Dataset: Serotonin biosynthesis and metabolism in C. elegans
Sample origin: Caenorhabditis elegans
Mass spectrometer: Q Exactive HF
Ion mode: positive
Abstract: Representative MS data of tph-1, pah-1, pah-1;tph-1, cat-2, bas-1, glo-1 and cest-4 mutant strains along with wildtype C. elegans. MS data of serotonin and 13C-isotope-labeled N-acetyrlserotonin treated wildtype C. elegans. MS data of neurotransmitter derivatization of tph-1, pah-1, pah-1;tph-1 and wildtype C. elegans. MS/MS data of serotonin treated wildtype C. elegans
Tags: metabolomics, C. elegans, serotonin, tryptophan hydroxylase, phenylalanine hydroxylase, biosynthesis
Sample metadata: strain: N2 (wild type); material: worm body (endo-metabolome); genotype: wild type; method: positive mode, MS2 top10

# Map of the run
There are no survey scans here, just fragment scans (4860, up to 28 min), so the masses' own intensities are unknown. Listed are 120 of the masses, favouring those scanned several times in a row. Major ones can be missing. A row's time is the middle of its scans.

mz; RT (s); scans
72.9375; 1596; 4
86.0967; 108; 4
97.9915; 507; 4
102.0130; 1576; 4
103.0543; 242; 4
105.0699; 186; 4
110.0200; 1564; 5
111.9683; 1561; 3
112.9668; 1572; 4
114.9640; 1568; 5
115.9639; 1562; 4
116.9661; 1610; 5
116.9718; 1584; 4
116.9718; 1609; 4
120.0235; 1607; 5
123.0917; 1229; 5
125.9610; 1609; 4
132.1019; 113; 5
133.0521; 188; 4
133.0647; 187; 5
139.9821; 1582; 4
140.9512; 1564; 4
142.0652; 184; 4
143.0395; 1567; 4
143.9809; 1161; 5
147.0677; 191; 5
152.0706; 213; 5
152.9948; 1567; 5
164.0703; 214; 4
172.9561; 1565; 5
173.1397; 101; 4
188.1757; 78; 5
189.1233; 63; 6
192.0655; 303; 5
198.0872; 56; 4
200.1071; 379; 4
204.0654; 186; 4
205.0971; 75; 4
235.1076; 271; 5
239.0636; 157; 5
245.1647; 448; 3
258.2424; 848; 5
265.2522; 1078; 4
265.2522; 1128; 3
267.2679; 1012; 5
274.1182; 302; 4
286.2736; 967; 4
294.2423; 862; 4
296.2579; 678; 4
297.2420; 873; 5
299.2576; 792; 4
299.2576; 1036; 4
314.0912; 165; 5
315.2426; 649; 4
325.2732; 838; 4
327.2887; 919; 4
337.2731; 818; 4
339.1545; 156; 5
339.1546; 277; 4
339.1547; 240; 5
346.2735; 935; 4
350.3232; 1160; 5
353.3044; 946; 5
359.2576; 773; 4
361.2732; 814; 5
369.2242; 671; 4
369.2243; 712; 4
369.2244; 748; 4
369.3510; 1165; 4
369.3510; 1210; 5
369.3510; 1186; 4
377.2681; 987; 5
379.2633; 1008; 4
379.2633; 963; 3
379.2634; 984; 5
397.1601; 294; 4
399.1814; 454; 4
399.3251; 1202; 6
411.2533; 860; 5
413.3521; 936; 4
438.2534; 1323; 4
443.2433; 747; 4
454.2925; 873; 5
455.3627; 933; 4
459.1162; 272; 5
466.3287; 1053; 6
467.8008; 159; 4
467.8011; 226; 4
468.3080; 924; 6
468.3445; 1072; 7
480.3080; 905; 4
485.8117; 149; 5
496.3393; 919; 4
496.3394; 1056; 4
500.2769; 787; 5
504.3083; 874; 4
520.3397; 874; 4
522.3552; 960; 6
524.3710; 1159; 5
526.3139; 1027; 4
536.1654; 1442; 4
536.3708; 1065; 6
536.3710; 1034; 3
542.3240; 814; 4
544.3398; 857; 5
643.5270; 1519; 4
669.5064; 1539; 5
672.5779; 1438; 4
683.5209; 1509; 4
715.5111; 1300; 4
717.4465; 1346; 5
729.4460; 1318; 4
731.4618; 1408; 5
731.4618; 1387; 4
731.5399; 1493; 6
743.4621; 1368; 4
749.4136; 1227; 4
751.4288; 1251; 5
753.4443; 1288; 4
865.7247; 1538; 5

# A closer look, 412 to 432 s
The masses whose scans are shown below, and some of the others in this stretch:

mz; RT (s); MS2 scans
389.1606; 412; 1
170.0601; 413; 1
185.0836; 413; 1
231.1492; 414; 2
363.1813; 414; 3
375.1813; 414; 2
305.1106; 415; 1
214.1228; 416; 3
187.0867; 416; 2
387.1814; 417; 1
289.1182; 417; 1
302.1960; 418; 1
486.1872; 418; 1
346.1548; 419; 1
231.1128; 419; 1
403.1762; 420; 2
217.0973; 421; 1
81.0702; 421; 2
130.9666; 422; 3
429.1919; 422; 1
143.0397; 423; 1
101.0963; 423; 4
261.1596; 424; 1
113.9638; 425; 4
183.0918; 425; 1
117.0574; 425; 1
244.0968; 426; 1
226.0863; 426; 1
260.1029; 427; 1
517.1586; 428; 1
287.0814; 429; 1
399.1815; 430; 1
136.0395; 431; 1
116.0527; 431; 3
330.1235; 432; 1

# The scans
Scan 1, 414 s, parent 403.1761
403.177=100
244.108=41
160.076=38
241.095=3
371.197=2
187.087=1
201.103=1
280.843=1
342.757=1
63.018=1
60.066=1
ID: Best ion formula, uncertain: C23H23N4O3+. Estimated probability 0.65.
Peak assignments:
160.076: C10H10NO+
244.108: C13H14N3O2+
403.177: C23H23N4O3+ precursor

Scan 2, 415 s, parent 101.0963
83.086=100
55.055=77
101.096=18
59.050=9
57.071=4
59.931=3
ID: C6H13O+; most likely C6H12O as [M+H]+. No structure assigned. Estimated probability 0.74.
Peak assignments:
55.055: C4H7+ (C2H6O lost)
59.050: C3H7O+ (C3H6 lost)
83.086: C6H11+ (H2O lost)
101.096: C6H13O+ precursor

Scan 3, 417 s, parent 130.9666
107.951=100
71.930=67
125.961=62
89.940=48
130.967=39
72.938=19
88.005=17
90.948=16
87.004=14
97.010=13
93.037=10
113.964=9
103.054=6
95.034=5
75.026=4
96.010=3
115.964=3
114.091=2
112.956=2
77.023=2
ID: Likely inorganic or metal-containing ion. Estimated probability 0.80.

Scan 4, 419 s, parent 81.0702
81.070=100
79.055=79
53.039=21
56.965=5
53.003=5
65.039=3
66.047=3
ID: Composition C6H9+; not identified further.

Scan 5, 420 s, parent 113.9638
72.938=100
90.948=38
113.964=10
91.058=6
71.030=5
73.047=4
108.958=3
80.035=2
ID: Reads as iron adduct ion (FeC2H4NO+). Estimated probability 0.97.

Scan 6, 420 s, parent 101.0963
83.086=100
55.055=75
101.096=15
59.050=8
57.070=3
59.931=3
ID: C6H13O+; most likely C6H12O as [M+H]+. No structure assigned. Estimated probability 0.74.
Peak assignments:
55.055: C4H7+ (C2H6O lost)
59.050: C3H7O+ (C3H6 lost)
83.086: C6H11+ (H2O lost)
101.096: C6H13O+ precursor

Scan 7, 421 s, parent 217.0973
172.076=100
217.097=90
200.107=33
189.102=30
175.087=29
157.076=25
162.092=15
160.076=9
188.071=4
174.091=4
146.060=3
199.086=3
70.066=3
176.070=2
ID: C12H13N2O2+; most likely C12H12N2O2 as [M+H]+. No structure assigned. Estimated probability 0.71.
Peak assignments:
157.076: C10H9N2+ (C2H4O2 lost)
160.076: C10H10NO+ (C2H3NO lost)
162.092: C10H12NO+ (C2HNO lost)
172.076: C11H10NO+ (CH3NO lost)
175.087: C10H11N2O+ (C2H2O lost)
189.102: C11H13N2O+ (CO lost)
217.097: C12H13N2O2+ precursor

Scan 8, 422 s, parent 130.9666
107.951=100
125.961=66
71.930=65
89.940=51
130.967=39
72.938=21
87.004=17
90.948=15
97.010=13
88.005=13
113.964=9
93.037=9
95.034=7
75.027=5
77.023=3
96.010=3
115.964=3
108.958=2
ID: Likely inorganic or metal-containing ion. Estimated probability 0.80.

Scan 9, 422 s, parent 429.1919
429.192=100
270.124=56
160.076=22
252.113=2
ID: Best ion formula, uncertain: C25H25N4O3+. Estimated probability 0.84.
Peak assignments:
160.076: C10H10NO+
252.113: C15H14N3O+
270.124: C15H16N3O2+
429.192: C25H25N4O3+ precursor

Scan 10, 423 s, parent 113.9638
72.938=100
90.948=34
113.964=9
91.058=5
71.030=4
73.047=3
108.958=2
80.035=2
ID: Reads as iron adduct ion (FeC2H4NO+). Estimated probability 0.97.

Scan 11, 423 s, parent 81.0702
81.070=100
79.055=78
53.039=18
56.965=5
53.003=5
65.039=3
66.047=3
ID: Composition C6H9+; not identified further.

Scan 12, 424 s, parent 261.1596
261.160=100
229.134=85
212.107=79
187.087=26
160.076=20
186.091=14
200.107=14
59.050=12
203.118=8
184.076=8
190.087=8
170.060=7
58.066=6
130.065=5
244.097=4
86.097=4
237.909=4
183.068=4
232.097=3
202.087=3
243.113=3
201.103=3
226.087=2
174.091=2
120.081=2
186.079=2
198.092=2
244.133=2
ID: Composition C15H21N2O2+; not identified further. Estimated probability 0.99.
Peak assignments:
58.066: C3H8N+
59.050: C3H7O+
86.097: C5H12N+
130.065: C9H8N+
160.076: C10H10NO+
184.076: C12H10NO+
186.091: C12H12NO+ (C3H9NO lost)
187.087: C11H11N2O+ (C4H10O lost)
190.087: C11H12NO2+ (C4H9N lost)
200.107: C13H14NO+ (C2H7NO lost)
203.118: C12H15N2O+ (C3H6O lost)
212.107: C14H14NO+
229.134: C14H17N2O+ (CH4O lost)
261.160: C15H21N2O2+ precursor

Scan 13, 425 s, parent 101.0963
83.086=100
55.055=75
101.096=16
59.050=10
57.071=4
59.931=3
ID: C6H13O+; most likely C6H12O as [M+H]+. No structure assigned. Estimated probability 0.74.
Peak assignments:
55.055: C4H7+ (C2H6O lost)
59.050: C3H7O+ (C3H6 lost)
83.086: C6H11+ (H2O lost)
101.096: C6H13O+ precursor

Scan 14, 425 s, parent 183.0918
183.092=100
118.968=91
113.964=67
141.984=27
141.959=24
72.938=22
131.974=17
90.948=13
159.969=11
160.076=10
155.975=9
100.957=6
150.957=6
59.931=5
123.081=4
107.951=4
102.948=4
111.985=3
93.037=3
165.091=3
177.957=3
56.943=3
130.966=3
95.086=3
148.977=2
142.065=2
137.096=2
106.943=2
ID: Best ion formula, uncertain: C12H11N2+. The call may need more than this one scan. Some main peaks are unassigned, so the spectrum may be mixed.

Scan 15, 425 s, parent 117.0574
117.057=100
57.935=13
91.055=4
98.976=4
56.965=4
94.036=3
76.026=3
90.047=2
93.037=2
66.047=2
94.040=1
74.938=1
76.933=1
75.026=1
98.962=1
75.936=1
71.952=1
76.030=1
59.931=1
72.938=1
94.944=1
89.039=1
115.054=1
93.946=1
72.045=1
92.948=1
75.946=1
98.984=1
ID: Neutral losses: HCN to 90.047. Low-mass fragments fit 89.039 C7H5+. Formula: undetermined. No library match.

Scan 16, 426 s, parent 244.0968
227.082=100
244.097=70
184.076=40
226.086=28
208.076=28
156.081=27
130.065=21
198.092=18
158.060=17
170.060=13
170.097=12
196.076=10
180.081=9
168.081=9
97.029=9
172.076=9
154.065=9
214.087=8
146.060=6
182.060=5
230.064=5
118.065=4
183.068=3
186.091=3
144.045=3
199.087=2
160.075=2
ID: Neutral losses: H2O to 226.086, 2 H2O to 208.076, CH2O2 to 198.092, C2H4O2 to 184.076. Low-mass fragments fit 170.097 C12H12N+, 156.081 C11H10N+, 130.065 C9H8N+, 97.029 C5H5O2+. Often a marker: 130.065 (indole methylene); isomers are possible. Formula: undetermined. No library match.

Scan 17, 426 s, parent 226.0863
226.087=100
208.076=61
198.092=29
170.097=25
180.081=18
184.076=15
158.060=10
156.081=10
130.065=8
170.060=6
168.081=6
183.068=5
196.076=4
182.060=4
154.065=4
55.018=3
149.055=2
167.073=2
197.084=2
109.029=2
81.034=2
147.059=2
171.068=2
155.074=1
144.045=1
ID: Composition C14H12NO2+; not identified further. Estimated probability 1.00. Class: Indoles and derivatives.
Peak assignments:
55.018: C3H3O+
130.065: C9H8N+ (C5H4O2 lost)
154.065: C11H8N+ (C3H4O2 lost)
156.081: C11H10N+ (C3H2O2 lost)
158.060: C10H8NO+ (C4H4O lost)
168.081: C12H10N+ (C2H2O2 lost)
170.060: C11H8NO+ (C3H4O lost)
170.097: C12H12N+ (C2O2 lost)
180.081: C13H10N+ (CH2O2 lost)
182.060: C12H8NO+ (C2H4O lost)
184.076: C12H10NO+ (C2H2O lost)
196.076: C13H10NO+ (CH2O lost)
198.092: C13H12NO+ (CO lost)
208.076: C14H10NO+ (H2O lost)
226.087: C14H12NO2+ precursor

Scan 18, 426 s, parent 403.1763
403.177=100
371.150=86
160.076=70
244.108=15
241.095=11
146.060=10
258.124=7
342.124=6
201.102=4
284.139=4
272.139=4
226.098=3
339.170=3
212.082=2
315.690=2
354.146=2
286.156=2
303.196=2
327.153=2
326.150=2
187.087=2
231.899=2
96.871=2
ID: Neutral losses: CH4O to 371.150. Candidate ion formulas, none certain: C23H23N4O3+, score 0.50. The first would be C23H22N4O3 as [M+H]+. Assuming C23H23N4O3+: peaks explained: 371.150 C22H19N4O2+, 342.124 C21H16N3O2+, 284.139 C16H18N3O2+, 272.139 C15H18N3O2+, 258.124 C14H16N3O2+, 244.108 C13H14N3O2+, 201.102 C12H13N2O+, 160.076 C10H10NO+, 146.060 C9H8NO+. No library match.

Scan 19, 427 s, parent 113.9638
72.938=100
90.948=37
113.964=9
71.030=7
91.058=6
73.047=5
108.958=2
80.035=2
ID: Reads as iron adduct ion (FeC2H4NO+). Estimated probability 0.97.

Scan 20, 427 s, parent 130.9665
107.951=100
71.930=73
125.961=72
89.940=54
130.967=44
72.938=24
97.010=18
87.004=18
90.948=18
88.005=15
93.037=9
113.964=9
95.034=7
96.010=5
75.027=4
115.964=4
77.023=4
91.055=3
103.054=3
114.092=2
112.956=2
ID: Likely inorganic or metal-containing ion. Estimated probability 0.80.

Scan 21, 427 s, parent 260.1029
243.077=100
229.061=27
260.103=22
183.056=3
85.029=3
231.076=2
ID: C13H14N3O3+; most likely C13H13N3O3 as [M+H]+. No structure assigned. Estimated probability 0.89.
Peak assignments:
229.061: C12H9N2O3+ (CH5N lost)
243.077: C13H11N2O3+ (NH3 lost)
260.103: C13H14N3O3+ precursor

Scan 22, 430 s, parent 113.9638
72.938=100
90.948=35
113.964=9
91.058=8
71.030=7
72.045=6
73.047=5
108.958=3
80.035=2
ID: Reads as iron adduct ion (FeC2H4NO+). Estimated probability 0.97.

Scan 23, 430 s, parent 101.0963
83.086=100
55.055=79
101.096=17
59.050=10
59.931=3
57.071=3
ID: C6H13O+; most likely C6H12O as [M+H]+. No structure assigned. Estimated probability 0.74.
Peak assignments:
55.055: C4H7+ (C2H6O lost)
59.050: C3H7O+ (C3H6 lost)
83.086: C6H11+ (H2O lost)
101.096: C6H13O+ precursor

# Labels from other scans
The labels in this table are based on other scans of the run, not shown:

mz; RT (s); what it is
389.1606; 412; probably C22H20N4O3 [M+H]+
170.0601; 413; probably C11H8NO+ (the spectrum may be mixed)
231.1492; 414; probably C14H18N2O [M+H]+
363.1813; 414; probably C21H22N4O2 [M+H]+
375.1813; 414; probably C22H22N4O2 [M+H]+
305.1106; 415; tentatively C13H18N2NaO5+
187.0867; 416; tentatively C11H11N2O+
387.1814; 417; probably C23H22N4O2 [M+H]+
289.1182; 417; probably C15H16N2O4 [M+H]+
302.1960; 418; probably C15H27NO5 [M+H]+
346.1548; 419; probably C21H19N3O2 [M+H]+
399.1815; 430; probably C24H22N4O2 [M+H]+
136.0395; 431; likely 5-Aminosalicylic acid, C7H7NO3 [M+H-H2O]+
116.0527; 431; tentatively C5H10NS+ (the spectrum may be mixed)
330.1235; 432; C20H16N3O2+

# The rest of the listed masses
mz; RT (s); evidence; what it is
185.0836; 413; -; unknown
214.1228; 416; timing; probably [M+H-NH3]+ of the molecule that gives 231.1492 (C14H18N2O)
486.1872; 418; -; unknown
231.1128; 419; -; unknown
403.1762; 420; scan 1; tentatively C23H23N4O3+
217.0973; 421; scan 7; probably C12H12N2O2 [M+H]+
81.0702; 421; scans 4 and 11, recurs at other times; probably C6H9+ (perhaps background, or a peak's tail)
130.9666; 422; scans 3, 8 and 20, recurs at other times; probably an inorganic or metal-containing ion (perhaps background, or a peak's tail)
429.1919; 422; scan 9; tentatively C25H25N4O3+
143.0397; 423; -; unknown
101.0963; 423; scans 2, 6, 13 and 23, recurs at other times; probably C6H12O [M+H]+ (perhaps background, or a peak's tail)
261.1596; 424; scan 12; C15H21N2O2+
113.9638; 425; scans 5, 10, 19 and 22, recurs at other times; probably an iron adduct ion (perhaps background, or a peak's tail)
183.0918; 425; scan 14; tentatively C12H11N2+ (the spectrum may be mixed)
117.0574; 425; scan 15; unknown
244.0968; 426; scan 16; unknown
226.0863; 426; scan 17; C14H12NO2+
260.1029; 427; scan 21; probably C13H13N3O3 [M+H]+
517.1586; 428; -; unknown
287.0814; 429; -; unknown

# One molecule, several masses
- At 414 s, 2 masses probably come from one molecule, C14H18N2O: 231.1492 [M+H]+ and 214.1228 [M+H-NH3]+.